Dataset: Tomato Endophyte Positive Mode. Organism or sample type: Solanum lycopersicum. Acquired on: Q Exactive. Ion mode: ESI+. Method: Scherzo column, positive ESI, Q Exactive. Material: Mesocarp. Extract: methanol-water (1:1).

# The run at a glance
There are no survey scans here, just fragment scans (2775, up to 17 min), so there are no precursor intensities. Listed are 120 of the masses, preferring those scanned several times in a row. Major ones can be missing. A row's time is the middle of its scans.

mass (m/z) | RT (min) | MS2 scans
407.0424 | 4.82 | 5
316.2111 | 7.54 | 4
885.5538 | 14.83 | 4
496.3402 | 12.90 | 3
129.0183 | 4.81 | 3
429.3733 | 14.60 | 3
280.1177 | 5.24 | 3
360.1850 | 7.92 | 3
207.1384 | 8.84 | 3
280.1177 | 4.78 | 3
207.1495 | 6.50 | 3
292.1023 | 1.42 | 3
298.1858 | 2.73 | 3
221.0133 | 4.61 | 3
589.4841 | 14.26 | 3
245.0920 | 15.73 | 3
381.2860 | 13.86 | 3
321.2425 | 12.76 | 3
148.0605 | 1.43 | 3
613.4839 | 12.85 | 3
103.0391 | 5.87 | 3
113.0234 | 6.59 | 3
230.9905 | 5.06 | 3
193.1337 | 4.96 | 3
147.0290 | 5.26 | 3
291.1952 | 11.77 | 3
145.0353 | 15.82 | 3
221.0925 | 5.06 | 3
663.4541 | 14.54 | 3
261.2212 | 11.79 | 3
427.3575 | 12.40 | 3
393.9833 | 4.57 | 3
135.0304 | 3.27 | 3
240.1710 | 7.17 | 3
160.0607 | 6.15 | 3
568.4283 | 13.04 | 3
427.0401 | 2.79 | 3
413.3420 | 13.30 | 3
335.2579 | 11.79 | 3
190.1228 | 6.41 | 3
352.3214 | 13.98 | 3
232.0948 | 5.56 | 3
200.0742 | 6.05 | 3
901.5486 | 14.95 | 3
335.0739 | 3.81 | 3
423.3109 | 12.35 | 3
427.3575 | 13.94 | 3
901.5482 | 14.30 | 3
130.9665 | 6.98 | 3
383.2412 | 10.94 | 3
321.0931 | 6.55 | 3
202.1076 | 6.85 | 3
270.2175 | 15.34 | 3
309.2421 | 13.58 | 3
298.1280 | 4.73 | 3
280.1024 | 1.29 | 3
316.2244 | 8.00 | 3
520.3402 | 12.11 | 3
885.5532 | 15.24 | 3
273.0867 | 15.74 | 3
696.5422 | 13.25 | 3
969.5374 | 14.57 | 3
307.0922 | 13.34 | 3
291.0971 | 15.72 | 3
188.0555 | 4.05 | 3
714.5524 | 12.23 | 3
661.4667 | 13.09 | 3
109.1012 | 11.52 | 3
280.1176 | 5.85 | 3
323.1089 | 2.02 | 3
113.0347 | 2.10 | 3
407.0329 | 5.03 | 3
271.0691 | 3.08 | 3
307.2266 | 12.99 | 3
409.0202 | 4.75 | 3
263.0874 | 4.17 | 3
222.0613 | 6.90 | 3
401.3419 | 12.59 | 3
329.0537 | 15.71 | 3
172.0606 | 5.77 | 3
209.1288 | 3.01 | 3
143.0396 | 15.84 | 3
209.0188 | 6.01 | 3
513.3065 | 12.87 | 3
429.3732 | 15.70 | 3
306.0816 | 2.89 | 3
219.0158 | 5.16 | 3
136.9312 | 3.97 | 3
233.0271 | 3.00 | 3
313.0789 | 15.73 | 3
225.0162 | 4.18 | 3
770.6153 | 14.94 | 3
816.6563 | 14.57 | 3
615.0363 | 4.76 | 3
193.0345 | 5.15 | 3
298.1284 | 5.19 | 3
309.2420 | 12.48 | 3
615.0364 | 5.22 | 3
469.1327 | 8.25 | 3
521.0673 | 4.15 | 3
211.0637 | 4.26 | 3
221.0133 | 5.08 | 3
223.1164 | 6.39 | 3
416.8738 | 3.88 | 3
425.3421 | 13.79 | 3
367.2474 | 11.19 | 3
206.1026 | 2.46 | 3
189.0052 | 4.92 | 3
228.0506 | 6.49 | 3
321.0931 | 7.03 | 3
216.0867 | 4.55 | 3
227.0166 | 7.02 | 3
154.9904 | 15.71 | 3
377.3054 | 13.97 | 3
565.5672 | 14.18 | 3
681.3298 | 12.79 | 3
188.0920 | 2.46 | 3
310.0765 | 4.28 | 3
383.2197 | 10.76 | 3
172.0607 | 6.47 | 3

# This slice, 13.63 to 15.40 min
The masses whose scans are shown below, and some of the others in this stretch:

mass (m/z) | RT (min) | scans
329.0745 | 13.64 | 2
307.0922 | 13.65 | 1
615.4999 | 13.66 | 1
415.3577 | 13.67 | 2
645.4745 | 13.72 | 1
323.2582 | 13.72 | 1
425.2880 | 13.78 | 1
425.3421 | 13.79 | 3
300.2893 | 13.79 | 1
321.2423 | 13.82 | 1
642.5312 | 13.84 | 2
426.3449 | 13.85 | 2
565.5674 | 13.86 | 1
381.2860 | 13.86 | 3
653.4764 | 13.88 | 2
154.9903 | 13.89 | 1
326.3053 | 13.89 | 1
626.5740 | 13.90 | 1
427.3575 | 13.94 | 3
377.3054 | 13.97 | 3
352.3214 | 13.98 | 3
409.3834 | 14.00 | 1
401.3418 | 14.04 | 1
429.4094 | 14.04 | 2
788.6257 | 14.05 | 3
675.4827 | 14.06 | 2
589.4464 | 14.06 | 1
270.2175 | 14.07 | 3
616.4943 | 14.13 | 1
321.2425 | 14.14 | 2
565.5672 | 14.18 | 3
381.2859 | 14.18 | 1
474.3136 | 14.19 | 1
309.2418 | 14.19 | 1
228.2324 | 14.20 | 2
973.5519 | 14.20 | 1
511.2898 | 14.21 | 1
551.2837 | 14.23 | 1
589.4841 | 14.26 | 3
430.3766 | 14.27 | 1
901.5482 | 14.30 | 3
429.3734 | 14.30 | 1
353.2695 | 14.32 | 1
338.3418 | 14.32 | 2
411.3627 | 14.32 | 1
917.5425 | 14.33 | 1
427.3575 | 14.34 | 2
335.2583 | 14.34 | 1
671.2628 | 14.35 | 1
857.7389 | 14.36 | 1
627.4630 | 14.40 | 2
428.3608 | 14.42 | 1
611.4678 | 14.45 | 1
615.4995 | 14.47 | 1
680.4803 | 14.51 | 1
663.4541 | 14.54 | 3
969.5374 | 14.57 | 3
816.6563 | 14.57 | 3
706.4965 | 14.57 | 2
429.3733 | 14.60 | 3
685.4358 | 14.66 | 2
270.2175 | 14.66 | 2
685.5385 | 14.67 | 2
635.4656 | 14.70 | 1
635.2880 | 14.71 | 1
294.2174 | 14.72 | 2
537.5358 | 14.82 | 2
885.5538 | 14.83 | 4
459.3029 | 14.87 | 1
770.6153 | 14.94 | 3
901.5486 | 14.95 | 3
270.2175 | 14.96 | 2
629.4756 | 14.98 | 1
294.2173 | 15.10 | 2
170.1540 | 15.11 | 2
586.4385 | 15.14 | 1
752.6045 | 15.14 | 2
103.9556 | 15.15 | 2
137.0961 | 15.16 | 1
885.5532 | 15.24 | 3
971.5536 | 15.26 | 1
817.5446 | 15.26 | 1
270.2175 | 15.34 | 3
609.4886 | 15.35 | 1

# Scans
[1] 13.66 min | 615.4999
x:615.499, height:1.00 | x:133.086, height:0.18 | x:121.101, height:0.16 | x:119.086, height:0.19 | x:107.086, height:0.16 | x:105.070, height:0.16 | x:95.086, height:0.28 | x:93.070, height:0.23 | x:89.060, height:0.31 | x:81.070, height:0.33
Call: Likely formula C39H66O5 ([M+H]+, ion C39H67O5+). Class: Glycerolipids. This scan alone may not settle the call.
Peak formulas, by exact mass: m/z 81.070 C6H9+ | m/z 93.070 C7H9+ | m/z 95.086 C7H11+ | m/z 105.070 C8H9+ | m/z 107.086 C8H11+ | m/z 119.086 C9H11+ | m/z 121.101 C9H13+ | m/z 615.499 C39H67O5+ (precursor)

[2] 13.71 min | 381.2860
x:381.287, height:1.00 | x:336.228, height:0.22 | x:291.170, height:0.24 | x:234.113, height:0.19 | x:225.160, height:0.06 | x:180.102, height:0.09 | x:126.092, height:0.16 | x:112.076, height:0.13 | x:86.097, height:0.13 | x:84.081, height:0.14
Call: Best ion formula, uncertain: C20H37N4O3+. This scan alone may not settle the call.
Candidates for C20H36N4O3 [M+H]+, with the chance of each: CCCCN1C(=O)C(CC(=O)NCCCN(C)C)CC(C(=O)N(C)C)=C1C 25% | other 75%
Peak formulas, by exact mass: m/z 84.081 C5H10N+ | m/z 86.097 C5H12N+ | m/z 112.076 C6H10NO+ | m/z 126.092 C7H12NO+ | m/z 180.102 C10H14NO2+ | m/z 225.160 C12H21N2O2+ | m/z 336.228 C18H30N3O3+ (C2H7N lost) | m/z 381.287 C20H37N4O3+ (precursor)

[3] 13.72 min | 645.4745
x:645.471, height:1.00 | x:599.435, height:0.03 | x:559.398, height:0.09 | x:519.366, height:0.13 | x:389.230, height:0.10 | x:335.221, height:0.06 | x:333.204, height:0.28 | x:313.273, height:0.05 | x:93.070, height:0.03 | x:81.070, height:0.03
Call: Likely formula C37H66O7 ([M+Na]+, ion C37H66NaO7+).
Peak formulas, by exact mass: m/z 81.070 C6H9+ | m/z 93.070 C7H9+ | m/z 313.273 C19H37O3+ | m/z 333.204 C18H30NaO4+ | m/z 389.230 C21H34NaO5+ | m/z 519.366 C29H52NaO6+ | m/z 645.471 C37H66NaO7+ (precursor)

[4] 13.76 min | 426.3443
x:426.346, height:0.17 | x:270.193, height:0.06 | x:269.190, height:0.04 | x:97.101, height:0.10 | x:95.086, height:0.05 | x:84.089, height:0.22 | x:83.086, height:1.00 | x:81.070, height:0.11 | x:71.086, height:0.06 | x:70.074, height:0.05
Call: Tentatively stigmasta-4,22-diene-3,6-dione, CCC(C=CC(C)C1CCC2C3CC(=O)C4=CC(=O)CCC4(C)C3CCC12C)C(C)C or a related isomer (C29H44O2, [M+H]+). Class: Steroids and steroid derivatives. The selected precursor is its M+1 isotope peak.

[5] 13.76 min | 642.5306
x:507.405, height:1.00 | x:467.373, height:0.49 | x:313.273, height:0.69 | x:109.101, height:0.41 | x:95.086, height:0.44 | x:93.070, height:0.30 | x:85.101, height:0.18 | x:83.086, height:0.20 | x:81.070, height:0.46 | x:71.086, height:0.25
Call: Best ion formula, uncertain: C37H72NO7+.
Peak formulas, by exact mass: m/z 71.086 C5H11+ | m/z 81.070 C6H9+ | m/z 83.086 C6H11+ | m/z 85.101 C6H13+ | m/z 93.070 C7H9+ | m/z 95.086 C7H11+ | m/z 109.101 C8H13+ | m/z 313.273 C19H37O3+ | m/z 467.373 C28H51O5+

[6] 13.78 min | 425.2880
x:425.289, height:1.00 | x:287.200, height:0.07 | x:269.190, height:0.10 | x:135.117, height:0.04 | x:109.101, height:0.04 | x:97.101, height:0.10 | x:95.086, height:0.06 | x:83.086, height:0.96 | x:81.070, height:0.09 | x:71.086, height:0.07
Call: Likely formula C22H42O6 ([M+Na]+, ion C22H42NaO6+). Another ion of the same compound would help confirm this.
Peak formulas, by exact mass: m/z 71.086 C5H11+ | m/z 81.070 C6H9+ | m/z 83.086 C6H11+ | m/z 95.086 C7H11+ | m/z 97.101 C7H13+ | m/z 109.101 C8H13+ | m/z 135.117 C10H15+ | m/z 269.190 C19H25O+ | m/z 287.200 C19H27O2+ | m/z 425.289 C22H42NaO6+ (precursor)

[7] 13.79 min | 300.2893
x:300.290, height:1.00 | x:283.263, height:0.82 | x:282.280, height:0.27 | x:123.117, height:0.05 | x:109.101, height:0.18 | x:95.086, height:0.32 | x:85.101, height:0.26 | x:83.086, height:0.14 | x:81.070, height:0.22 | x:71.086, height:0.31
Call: Likely Palmitoylethanolamide, CCCCCCCCCCCCCCCC(=O)NCCO or a close isomer (C18H37NO2, [M+H]+). Class: Organonitrogen compounds.
Peak formulas, by exact mass: m/z 71.086 C5H11+ | m/z 81.070 C6H9+ | m/z 83.086 C6H11+ | m/z 85.101 C6H13+ | m/z 95.086 C7H11+ | m/z 109.101 C8H13+ | m/z 123.117 C9H15+ | m/z 282.280 C18H36NO+ (H2O lost) | m/z 283.263 C18H35O2+ (NH3 lost) | m/z 300.290 C18H38NO2+ (precursor)

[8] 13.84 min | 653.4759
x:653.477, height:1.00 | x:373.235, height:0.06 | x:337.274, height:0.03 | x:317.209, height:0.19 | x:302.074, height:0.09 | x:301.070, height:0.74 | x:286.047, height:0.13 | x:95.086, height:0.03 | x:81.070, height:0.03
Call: Best ion formula, uncertain: C39H66NaO6+. Another ion of the same compound would help confirm this.

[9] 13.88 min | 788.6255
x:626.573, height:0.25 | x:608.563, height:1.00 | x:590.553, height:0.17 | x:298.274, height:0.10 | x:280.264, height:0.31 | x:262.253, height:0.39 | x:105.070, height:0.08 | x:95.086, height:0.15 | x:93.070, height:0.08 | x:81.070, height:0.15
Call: A weak lead: HexCer 38:1;O4, C44H85NO10, [M+H]+.
Peak formulas, by exact mass: m/z 81.070 C6H9+ | m/z 93.070 C7H9+ | m/z 95.086 C7H11+ | m/z 105.070 C8H9+ | m/z 262.253 C18H32N+ | m/z 280.264 C18H34NO+ | m/z 298.274 C18H36NO2+ | m/z 590.553 C38H72NO3+ | m/z 608.563 C38H74NO4+ | m/z 626.573 C38H76NO5+

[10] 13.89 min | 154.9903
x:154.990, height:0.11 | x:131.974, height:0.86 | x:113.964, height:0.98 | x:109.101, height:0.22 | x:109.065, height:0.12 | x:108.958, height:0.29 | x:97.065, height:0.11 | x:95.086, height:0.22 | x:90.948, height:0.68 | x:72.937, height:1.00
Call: Likely inorganic or metal-containing ion.

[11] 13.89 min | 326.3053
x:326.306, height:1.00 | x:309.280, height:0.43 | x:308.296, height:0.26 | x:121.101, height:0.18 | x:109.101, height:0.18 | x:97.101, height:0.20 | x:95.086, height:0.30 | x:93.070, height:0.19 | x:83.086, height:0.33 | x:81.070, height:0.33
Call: A weak lead: NAE 18:1, C20H39NO2, [M+H]+.
Peak formulas, by exact mass: m/z 81.070 C6H9+ | m/z 83.086 C6H11+ | m/z 93.070 C7H9+ | m/z 95.086 C7H11+ | m/z 97.101 C7H13+ | m/z 109.101 C8H13+ | m/z 121.101 C9H13+ | m/z 308.296 C20H38NO+ (H2O lost) | m/z 309.280 C20H37O2+ (NH3 lost) | m/z 326.306 C20H40NO2+ (precursor)

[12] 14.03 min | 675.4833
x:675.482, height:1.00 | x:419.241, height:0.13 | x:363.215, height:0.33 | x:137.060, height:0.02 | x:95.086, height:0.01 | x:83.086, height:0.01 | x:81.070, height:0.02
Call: Best ion formula, uncertain: C38H68NaO8+.
Peak formulas, by exact mass: m/z 81.070 C6H9+ | m/z 83.086 C6H11+ | m/z 95.086 C7H11+ | m/z 137.060 C8H9O2+ | m/z 363.215 C19H32NaO5+ | m/z 419.241 C22H36NaO6+ | m/z 675.482 C38H68NaO8+ (precursor)

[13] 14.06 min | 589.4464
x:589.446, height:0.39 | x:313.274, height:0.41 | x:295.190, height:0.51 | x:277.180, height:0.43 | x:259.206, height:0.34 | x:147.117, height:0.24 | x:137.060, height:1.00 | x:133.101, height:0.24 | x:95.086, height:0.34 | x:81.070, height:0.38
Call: Best ion formula, uncertain: C36H61O6+. Another ion of the same compound would help confirm this.
Peak formulas, by exact mass: m/z 81.070 C6H9+ | m/z 95.086 C7H11+ | m/z 133.101 C10H13+ | m/z 137.060 C8H9O2+ | m/z 147.117 C11H15+ | m/z 259.206 C18H27O+ | m/z 277.180 C17H25O3+ | m/z 295.190 C17H27O4+ | m/z 313.274 C19H37O3+ | m/z 589.446 C36H61O6+ (precursor)

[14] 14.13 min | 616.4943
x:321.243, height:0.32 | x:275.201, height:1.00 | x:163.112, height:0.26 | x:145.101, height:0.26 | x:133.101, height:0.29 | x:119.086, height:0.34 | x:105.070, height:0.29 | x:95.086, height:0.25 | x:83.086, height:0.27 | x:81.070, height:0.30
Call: Tentative formulas, best first: C38H66NO5+, score 0.86. If right, neutral C38H62O5, [M+NH4]+. Assuming C38H66NO5+: fragments: 321.243 C20H33O3+, 275.201 C18H27O2+, 163.112 C11H15O+, 145.101 C11H13+, 133.101 C10H13+, 119.086 C9H11+, 105.070 C8H9+, 95.086 C7H11+, 83.086 C6H11+, 81.070 C6H9+. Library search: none.

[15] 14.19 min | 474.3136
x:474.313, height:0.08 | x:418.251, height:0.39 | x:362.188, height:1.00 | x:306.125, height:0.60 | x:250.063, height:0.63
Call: Best ion formula, uncertain: C28H45NO3P+. Class: Benzene and substituted derivatives.
Candidates for C28H44NO3P [M+H]+, with the chance of each: CC(C)(C)c1ccc(OP(N)(=O)Oc2ccc(C(C)(C)C)cc2C(C)(C)C)c(C(C)(C)C)c1 (in silico) 18% | other 82%
Peak formulas, by exact mass: m/z 250.063 C12H13NO3P+ | m/z 306.125 C16H21NO3P+ | m/z 362.188 C20H29NO3P+ | m/z 418.251 C24H37NO3P+ (C4H8 lost) | m/z 474.313 C28H45NO3P+ (precursor)

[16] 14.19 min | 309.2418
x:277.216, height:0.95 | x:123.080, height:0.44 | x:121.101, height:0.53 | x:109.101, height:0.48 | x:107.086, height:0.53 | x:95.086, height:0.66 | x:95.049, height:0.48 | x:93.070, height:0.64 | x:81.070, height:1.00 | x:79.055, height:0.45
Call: Probably FA 18:3;O methyl ester, C19H32O3, as [M+H]+.
Peak formulas, by exact mass: m/z 79.055 C6H7+ | m/z 81.070 C6H9+ | m/z 93.070 C7H9+ | m/z 95.049 C6H7O+ | m/z 95.086 C7H11+ | m/z 107.086 C8H11+ | m/z 109.101 C8H13+ | m/z 121.101 C9H13+ | m/z 123.080 C8H11O+ | m/z 277.216 C18H29O2+ (CH4O lost)

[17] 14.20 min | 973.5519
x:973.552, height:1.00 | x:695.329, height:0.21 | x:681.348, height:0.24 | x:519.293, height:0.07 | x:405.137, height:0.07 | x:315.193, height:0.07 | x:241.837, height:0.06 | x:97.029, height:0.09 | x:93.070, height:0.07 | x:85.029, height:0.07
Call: Fragments with one fitting formula: 97.029 C5H5O2+, 93.070 C7H9+, 85.029 C4H5O2+. Formula: undetermined. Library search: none.

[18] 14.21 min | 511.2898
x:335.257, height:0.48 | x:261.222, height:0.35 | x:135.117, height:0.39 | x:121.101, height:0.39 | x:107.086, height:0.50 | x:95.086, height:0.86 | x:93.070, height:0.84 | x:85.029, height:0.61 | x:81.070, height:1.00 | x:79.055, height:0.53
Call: Best ion formula, uncertain: C27H43O9+.
Peak formulas, by exact mass: m/z 79.055 C6H7+ | m/z 81.070 C6H9+ | m/z 85.029 C4H5O2+ | m/z 93.070 C7H9+ | m/z 95.086 C7H11+ | m/z 107.086 C8H11+ | m/z 121.101 C9H13+ | m/z 135.117 C10H15+ | m/z 261.222 C18H29O+ | m/z 335.257 C21H35O3+

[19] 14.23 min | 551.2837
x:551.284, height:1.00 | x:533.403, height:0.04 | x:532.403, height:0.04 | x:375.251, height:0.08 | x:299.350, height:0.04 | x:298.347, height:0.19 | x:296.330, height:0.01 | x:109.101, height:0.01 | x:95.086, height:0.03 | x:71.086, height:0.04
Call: Best ion formula, uncertain: C27H44NaO10+. This scan alone may not settle the call.

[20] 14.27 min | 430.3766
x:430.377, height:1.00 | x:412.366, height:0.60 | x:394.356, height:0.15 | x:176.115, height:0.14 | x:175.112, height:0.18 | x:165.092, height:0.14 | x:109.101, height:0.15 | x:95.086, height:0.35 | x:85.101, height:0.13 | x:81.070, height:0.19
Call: Composition C29H49O2+; not identified further. Class: Prenol lipids. The selected precursor is its M+1 isotope peak.

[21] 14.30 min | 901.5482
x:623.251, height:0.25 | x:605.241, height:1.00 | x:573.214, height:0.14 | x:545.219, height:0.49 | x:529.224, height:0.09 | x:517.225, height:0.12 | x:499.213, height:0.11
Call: Likely formula C55H72N4O7 ([M+H]+, ion C55H73N4O7+).
Peak formulas, by exact mass: m/z 545.219 C33H29N4O4+ | m/z 573.214 C34H29N4O5+ | m/z 605.241 C35H33N4O6+ | m/z 623.251 C35H35N4O7+

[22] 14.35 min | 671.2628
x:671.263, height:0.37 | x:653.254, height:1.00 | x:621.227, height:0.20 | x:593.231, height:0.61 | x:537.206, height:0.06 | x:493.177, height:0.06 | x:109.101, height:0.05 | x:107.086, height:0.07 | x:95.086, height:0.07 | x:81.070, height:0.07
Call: Losses from the precursor: H2O to 653.254. Tentative formulas, best first: C42H39O8+, score 0.77. If right, neutral C42H38O8, [M+H]+. Assuming C42H39O8+: fragment formulas: 653.254 C42H37O7+, 621.227 C41H33O6+, 593.231 C40H33O5+, 537.206 C37H29O4+, 109.101 C8H13+, 107.086 C8H11+, 95.086 C7H11+, 81.070 C6H9+. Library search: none.

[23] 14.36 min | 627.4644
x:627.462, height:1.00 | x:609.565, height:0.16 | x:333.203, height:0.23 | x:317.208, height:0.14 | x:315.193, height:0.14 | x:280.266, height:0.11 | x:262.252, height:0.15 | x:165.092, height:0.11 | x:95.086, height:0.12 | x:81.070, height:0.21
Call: Composition C39H63O6+; not identified further. This scan alone may not settle the call.

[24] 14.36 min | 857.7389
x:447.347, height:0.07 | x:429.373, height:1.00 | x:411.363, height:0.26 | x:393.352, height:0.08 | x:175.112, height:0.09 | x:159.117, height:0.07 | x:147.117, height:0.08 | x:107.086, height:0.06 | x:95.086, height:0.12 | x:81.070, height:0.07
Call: Best ion formula, uncertain: C58H97O4+. Another ion of the same compound would help confirm this.
Peak formulas, by exact mass: m/z 81.070 C6H9+ | m/z 95.086 C7H11+ | m/z 107.086 C8H11+ | m/z 147.117 C11H15+ | m/z 159.117 C12H15+ | m/z 175.112 C12H15O+ | m/z 393.352 C29H45+ | m/z 411.363 C29H47O+ | m/z 429.373 C29H49O2+ | m/z 447.347 C28H47O4+

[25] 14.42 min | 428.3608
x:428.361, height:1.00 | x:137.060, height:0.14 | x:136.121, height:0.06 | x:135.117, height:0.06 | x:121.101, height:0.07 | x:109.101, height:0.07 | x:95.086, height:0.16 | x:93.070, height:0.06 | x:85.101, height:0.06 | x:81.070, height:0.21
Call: Likely formula C29H46O2 ([M+H]+, ion C29H47O2+). Class: Steroids and steroid derivatives. The selected precursor is its M+1 isotope peak.

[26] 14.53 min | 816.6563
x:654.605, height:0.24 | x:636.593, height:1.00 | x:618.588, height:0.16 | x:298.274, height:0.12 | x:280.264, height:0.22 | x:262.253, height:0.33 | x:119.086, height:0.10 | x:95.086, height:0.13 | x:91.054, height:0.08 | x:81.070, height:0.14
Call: A weak lead: HexCer 40:1;O4, C46H89NO10, [M+H]+.
Peak formulas, by exact mass: m/z 81.070 C6H9+ | m/z 91.054 C7H7+ | m/z 95.086 C7H11+ | m/z 119.086 C9H11+ | m/z 262.253 C18H32N+ | m/z 280.264 C18H34NO+ | m/z 298.274 C18H36NO2+ | m/z 636.593 C40H78NO4+ | m/z 654.605 C40H80NO5+

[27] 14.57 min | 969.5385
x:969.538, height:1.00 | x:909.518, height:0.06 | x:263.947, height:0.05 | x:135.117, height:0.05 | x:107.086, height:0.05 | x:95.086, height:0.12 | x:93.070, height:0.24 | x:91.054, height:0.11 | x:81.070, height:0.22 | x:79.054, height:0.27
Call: Best ion formula, uncertain: C56H74N4NaO9+. Another ion of the same compound would help confirm this.
Peak formulas, by exact mass: m/z 79.054 C6H7+ | m/z 81.070 C6H9+ | m/z 91.054 C7H7+ | m/z 93.070 C7H9+ | m/z 95.086 C7H11+ | m/z 107.086 C8H11+ | m/z 135.117 C10H15+ | m/z 969.538 C56H74N4NaO9+ (precursor)

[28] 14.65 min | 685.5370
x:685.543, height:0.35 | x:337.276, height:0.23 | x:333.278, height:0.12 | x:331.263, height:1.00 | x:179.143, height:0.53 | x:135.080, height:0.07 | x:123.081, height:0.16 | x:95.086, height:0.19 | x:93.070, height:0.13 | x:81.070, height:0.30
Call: Fragments with one fitting formula: 95.086 C7H11+, 93.070 C7H9+, 81.070 C6H9+. Formula: undetermined. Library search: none.

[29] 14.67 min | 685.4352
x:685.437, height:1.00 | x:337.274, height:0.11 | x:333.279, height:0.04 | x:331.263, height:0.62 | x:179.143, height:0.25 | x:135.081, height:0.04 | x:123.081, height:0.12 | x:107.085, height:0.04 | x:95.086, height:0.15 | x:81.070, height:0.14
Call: Composition C42H63NaO4P+; not identified further. Another ion of the same compound would help confirm this.

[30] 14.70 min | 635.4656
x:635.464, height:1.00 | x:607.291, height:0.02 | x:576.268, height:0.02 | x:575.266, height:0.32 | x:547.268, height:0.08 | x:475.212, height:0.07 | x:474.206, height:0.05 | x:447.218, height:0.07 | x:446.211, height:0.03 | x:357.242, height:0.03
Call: Composition C39H64NaO5+; not identified further. Another ion of the same compound would help confirm this.

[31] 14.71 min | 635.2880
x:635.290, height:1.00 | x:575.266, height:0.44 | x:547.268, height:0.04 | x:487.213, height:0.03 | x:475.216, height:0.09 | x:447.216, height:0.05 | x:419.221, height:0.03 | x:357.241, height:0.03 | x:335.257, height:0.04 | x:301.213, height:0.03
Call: Best ion formula, uncertain: C37H39N4O6+. This scan alone may not settle the call.
Candidates for C37H38N4O6 [M+H]+, with the chance of each: C=Cc1c(C)c2cc3[nH]c(cc4nc(c(CC(=O)OC)c5nc(cc1[nH]2)C(C)=C5C(=O)OC)C(CCC(=O)OC)=C4C)c(C)c3C=C 26% | other 74%
Peak formulas, by exact mass: m/z 575.266 C35H35N4O4+ (C2H4O2 lost) | m/z 635.290 C37H39N4O6+ (precursor)

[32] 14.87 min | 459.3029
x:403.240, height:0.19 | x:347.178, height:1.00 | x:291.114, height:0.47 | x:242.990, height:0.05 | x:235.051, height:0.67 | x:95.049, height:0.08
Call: Likely formula C28H43O3P ([M+H]+, ion C28H44O3P+). Class: Benzene and substituted derivatives.
Candidates for C28H43O3P [M+H]+, with the chance of each: bis(2,4-ditert-butylphenyl) hydrogen phosphite, CC(C)(C)c1ccc(OP(O)Oc2ccc(C(C)(C)C)cc2C(C)(C)C)c(C(C)(C)C)c1 49% | bis(3,5-ditert-butylphenyl) hydrogen phosphite, CC(C)(C)c1cc(OP(O)Oc2cc(C(C)(C)C)cc(C(C)(C)C)c2)cc(C(C)(C)C)c1 3% | bis(3,4-ditert-butylphenyl) hydrogen phosphite, CC(C)(C)c1ccc(OP(O)Oc2ccc(C(C)(C)C)c(C(C)(C)C)c2)cc1C(C)(C)C 3% | other 45%
Peak formulas, by exact mass: m/z 235.051 C12H12O3P+ | m/z 291.114 C16H20O3P+ | m/z 347.178 C20H28O3P+ | m/z 403.240 C24H36O3P+ (C4H8 lost)

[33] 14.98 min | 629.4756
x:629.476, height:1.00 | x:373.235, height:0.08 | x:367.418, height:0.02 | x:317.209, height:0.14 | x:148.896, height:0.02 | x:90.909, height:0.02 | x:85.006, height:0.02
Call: Best ion formula, uncertain: C37H66NaO6+.
Peak formulas, by exact mass: m/z 317.209 C18H30NaO3+ | m/z 373.235 C21H34NaO4+ | m/z 629.476 C37H66NaO6+ (precursor)

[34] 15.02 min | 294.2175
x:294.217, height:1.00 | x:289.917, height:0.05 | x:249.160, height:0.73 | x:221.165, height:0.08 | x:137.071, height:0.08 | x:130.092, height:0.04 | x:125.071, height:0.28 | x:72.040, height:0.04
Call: Losses from the precursor: C2H7N to 249.160. Tentative formulas, best first: C16H28N3O2+, score 0.83. Assuming C16H28N3O2+: assigned product ions: 249.160 C14H21N2O2+, 221.165 C13H21N2O+, 137.071 C7H9N2O+, 125.071 C6H9N2O+. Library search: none.

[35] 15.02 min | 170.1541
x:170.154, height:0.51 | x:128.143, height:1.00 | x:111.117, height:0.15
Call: Likely formula C10H19NO ([M+H]+, ion C10H20NO+).
Peak formulas, by exact mass: m/z 111.117 C8H15+ (C2H5NO lost) | m/z 128.143 C8H18N+ (C2H2O lost) | m/z 170.154 C10H20NO+ (precursor)

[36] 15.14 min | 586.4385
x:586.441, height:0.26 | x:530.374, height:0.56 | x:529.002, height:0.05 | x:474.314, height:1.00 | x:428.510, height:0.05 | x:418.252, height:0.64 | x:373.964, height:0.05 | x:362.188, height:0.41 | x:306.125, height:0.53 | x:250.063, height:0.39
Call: Likely formula C36H60NO3P ([M+H]+, ion C36H61NO3P+). Class: Benzene and substituted derivatives.
Candidates for C36H60NO3P [M+H]+, with the chance of each: CCCCN(CCCC)P(=O)(Oc1ccc(C(C)(C)C)cc1C(C)(C)C)Oc1ccc(C(C)(C)C)cc1C(C)(C)C (in silico) 11% | CC(C)(C)c1cc(C(C)(C)C)c(OP(N)(=O)Oc2c(C(C)(C)C)cc(C(C)(C)C)cc2C(C)(C)C)c(C(C)(C)C)c1 (in silico) 3% | other 86%
Peak formulas, by exact mass: m/z 250.063 C12H13NO3P+ | m/z 306.125 C16H21NO3P+ | m/z 362.188 C20H29NO3P+ | m/z 418.252 C24H37NO3P+ | m/z 474.314 C28H45NO3P+ | m/z 530.374 C32H53NO3P+ (C4H8 lost) | m/z 586.441 C36H61NO3P+ (precursor)

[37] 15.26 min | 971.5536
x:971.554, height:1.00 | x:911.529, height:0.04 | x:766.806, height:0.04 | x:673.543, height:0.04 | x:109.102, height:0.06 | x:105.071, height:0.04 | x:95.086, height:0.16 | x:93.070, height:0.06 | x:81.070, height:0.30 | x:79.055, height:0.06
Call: Fragments with one fitting formula: 109.102 C8H13+, 105.071 C8H9+, 95.086 C7H11+, 93.070 C7H9+, 81.070 C6H9+, 79.055 C6H7+. Formula: undetermined. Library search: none.

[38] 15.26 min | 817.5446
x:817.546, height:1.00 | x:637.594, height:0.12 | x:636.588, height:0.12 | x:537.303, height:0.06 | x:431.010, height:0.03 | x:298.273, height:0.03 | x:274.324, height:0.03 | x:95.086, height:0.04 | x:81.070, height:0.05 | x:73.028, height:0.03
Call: Fragments with one fitting formula: 95.086 C7H11+, 81.070 C6H9+, 73.028 C3H5O2+. Formula: undetermined. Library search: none.

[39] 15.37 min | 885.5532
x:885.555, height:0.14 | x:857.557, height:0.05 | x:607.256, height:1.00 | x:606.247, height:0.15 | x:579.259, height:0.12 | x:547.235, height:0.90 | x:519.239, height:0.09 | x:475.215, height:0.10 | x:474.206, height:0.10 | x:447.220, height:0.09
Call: Tentatively Pheophytin-b, C=Cc1c(C)c2cc3nc(c4c5[nH]c(cc6nc(cc1[nH]2)C(C=O)=C6CC)c(C)c5C(=O)C4C(=O)OC)C(CCC(=O)OCC=C(C)CCCC(C)CCCC(C)CCCC(C)C)C3C or a related isomer (C55H72N4O6, [M+H]+). Class: Tetrapyrroles and derivatives.
Peak formulas, by exact mass: m/z 474.206 C32H28NO3+ | m/z 519.239 C32H31N4O3+ | m/z 547.235 C33H31N4O4+ | m/z 579.259 C34H35N4O5+ | m/z 606.247 C35H34N4O6+• | m/z 607.256 C35H35N4O6+ | m/z 857.557 C54H73N4O5+ (CO lost) | m/z 885.555 C55H73N4O6+ (precursor)

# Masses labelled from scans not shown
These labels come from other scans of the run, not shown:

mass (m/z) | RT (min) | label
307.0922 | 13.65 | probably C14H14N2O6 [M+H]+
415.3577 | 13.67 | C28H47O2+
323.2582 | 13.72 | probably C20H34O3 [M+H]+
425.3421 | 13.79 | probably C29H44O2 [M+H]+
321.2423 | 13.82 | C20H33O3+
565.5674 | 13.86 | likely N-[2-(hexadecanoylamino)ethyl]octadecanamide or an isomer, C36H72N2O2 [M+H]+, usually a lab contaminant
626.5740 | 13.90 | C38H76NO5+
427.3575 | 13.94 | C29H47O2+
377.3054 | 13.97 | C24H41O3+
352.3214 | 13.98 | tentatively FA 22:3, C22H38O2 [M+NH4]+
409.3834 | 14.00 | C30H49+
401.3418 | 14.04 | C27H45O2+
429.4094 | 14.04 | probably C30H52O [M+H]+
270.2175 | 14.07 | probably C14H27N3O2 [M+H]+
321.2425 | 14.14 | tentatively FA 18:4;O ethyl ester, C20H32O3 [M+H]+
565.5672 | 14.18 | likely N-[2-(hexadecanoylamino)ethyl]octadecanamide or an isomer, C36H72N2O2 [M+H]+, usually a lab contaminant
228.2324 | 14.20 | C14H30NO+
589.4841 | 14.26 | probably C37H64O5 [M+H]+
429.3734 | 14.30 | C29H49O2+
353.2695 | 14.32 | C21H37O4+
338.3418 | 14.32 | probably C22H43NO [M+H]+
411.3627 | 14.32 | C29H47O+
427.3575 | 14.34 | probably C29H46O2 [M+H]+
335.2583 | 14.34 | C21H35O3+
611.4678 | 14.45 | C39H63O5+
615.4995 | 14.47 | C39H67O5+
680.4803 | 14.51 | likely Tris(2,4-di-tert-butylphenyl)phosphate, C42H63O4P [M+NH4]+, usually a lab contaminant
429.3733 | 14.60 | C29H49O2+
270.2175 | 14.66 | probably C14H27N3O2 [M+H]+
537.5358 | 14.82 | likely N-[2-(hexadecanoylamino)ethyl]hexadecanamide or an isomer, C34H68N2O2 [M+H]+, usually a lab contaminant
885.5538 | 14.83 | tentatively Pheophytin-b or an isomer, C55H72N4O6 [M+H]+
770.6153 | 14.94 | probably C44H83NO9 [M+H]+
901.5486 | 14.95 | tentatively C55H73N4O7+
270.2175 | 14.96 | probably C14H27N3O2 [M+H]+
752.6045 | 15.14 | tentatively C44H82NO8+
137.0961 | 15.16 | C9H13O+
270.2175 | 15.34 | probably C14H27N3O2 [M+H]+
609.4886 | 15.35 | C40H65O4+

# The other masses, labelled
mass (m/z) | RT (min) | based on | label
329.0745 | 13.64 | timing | probably [M+Na]+ of the molecule that gives 307.0922 (C14H14N2O6)
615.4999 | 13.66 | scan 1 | probably C39H66O5 [M+H]+
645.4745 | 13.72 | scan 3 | probably C37H66O7 [M+Na]+
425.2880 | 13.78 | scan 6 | probably C22H42O6 [M+Na]+
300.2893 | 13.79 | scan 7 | likely Palmitoylethanolamide or an isomer, C18H37NO2 [M+H]+
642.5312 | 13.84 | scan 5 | tentatively C37H72NO7+
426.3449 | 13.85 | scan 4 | perhaps an isotope peak of C29H45O2+
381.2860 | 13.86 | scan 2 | tentatively C20H37N4O3+
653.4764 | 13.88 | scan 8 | tentatively C39H66NaO6+
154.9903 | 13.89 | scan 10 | probably an inorganic or metal-containing ion
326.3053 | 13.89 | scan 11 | tentatively NAE 18:1, C20H39NO2 [M+H]+
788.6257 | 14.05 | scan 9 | tentatively HexCer 38:1;O4, C44H85NO10 [M+H]+
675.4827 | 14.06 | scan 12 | tentatively C38H68NaO8+
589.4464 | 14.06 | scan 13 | tentatively C36H61O6+
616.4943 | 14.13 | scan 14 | no label
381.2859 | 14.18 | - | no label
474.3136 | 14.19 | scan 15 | tentatively C28H45NO3P+
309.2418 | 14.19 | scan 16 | likely FA 18:3;O methyl ester, C19H32O3 [M+H]+
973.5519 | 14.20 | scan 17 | no label
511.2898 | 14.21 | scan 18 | tentatively C27H43O9+
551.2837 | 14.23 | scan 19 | tentatively C27H44NaO10+
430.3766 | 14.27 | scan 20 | perhaps an isotope peak of C29H49O2+
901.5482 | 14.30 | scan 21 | probably C55H72N4O7 [M+H]+
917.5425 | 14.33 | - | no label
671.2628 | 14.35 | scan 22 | no label
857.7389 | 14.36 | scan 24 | tentatively C58H97O4+
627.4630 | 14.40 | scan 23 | probably C39H63O6+
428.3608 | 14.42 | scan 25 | perhaps an isotope peak of C29H47O2+
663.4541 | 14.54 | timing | probably [M+H]+ of the molecule that gives 680.4803 (likely Tris(2,4-di-tert-butylphenyl)phosphate), usually a lab contaminant
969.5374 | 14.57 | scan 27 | tentatively C56H74N4NaO9+
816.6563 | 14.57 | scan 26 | tentatively HexCer 40:1;O4, C46H89NO10 [M+H]+
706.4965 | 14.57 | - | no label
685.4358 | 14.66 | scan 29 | probably C42H63NaO4P+
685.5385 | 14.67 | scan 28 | no label
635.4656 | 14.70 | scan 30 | probably C39H64NaO5+
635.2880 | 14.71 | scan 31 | tentatively C37H39N4O6+
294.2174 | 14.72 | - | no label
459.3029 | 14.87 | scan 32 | probably C28H43O3P [M+H]+
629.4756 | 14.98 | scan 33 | tentatively C37H66NaO6+
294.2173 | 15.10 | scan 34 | no label
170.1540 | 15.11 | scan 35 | probably C10H19NO [M+H]+
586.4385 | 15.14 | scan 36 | probably C36H60NO3P [M+H]+
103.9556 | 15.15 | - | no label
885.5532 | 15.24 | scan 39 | tentatively Pheophytin-b or an isomer, C55H72N4O6 [M+H]+
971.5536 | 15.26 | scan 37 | no label
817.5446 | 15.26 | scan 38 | no label

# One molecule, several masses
- At 13.65 min, 2 masses probably come from one molecule, C14H14N2O6: 307.0922 [M+H]+ and 329.0745 [M+Na]+.
- At 14.51 min, 2 masses probably come from one molecule, likely Tris(2,4-di-tert-butylphenyl)phosphate (C42H63O4P), usually a lab contaminant: 680.4803 [M+NH4]+ and 663.4541 [M+H]+.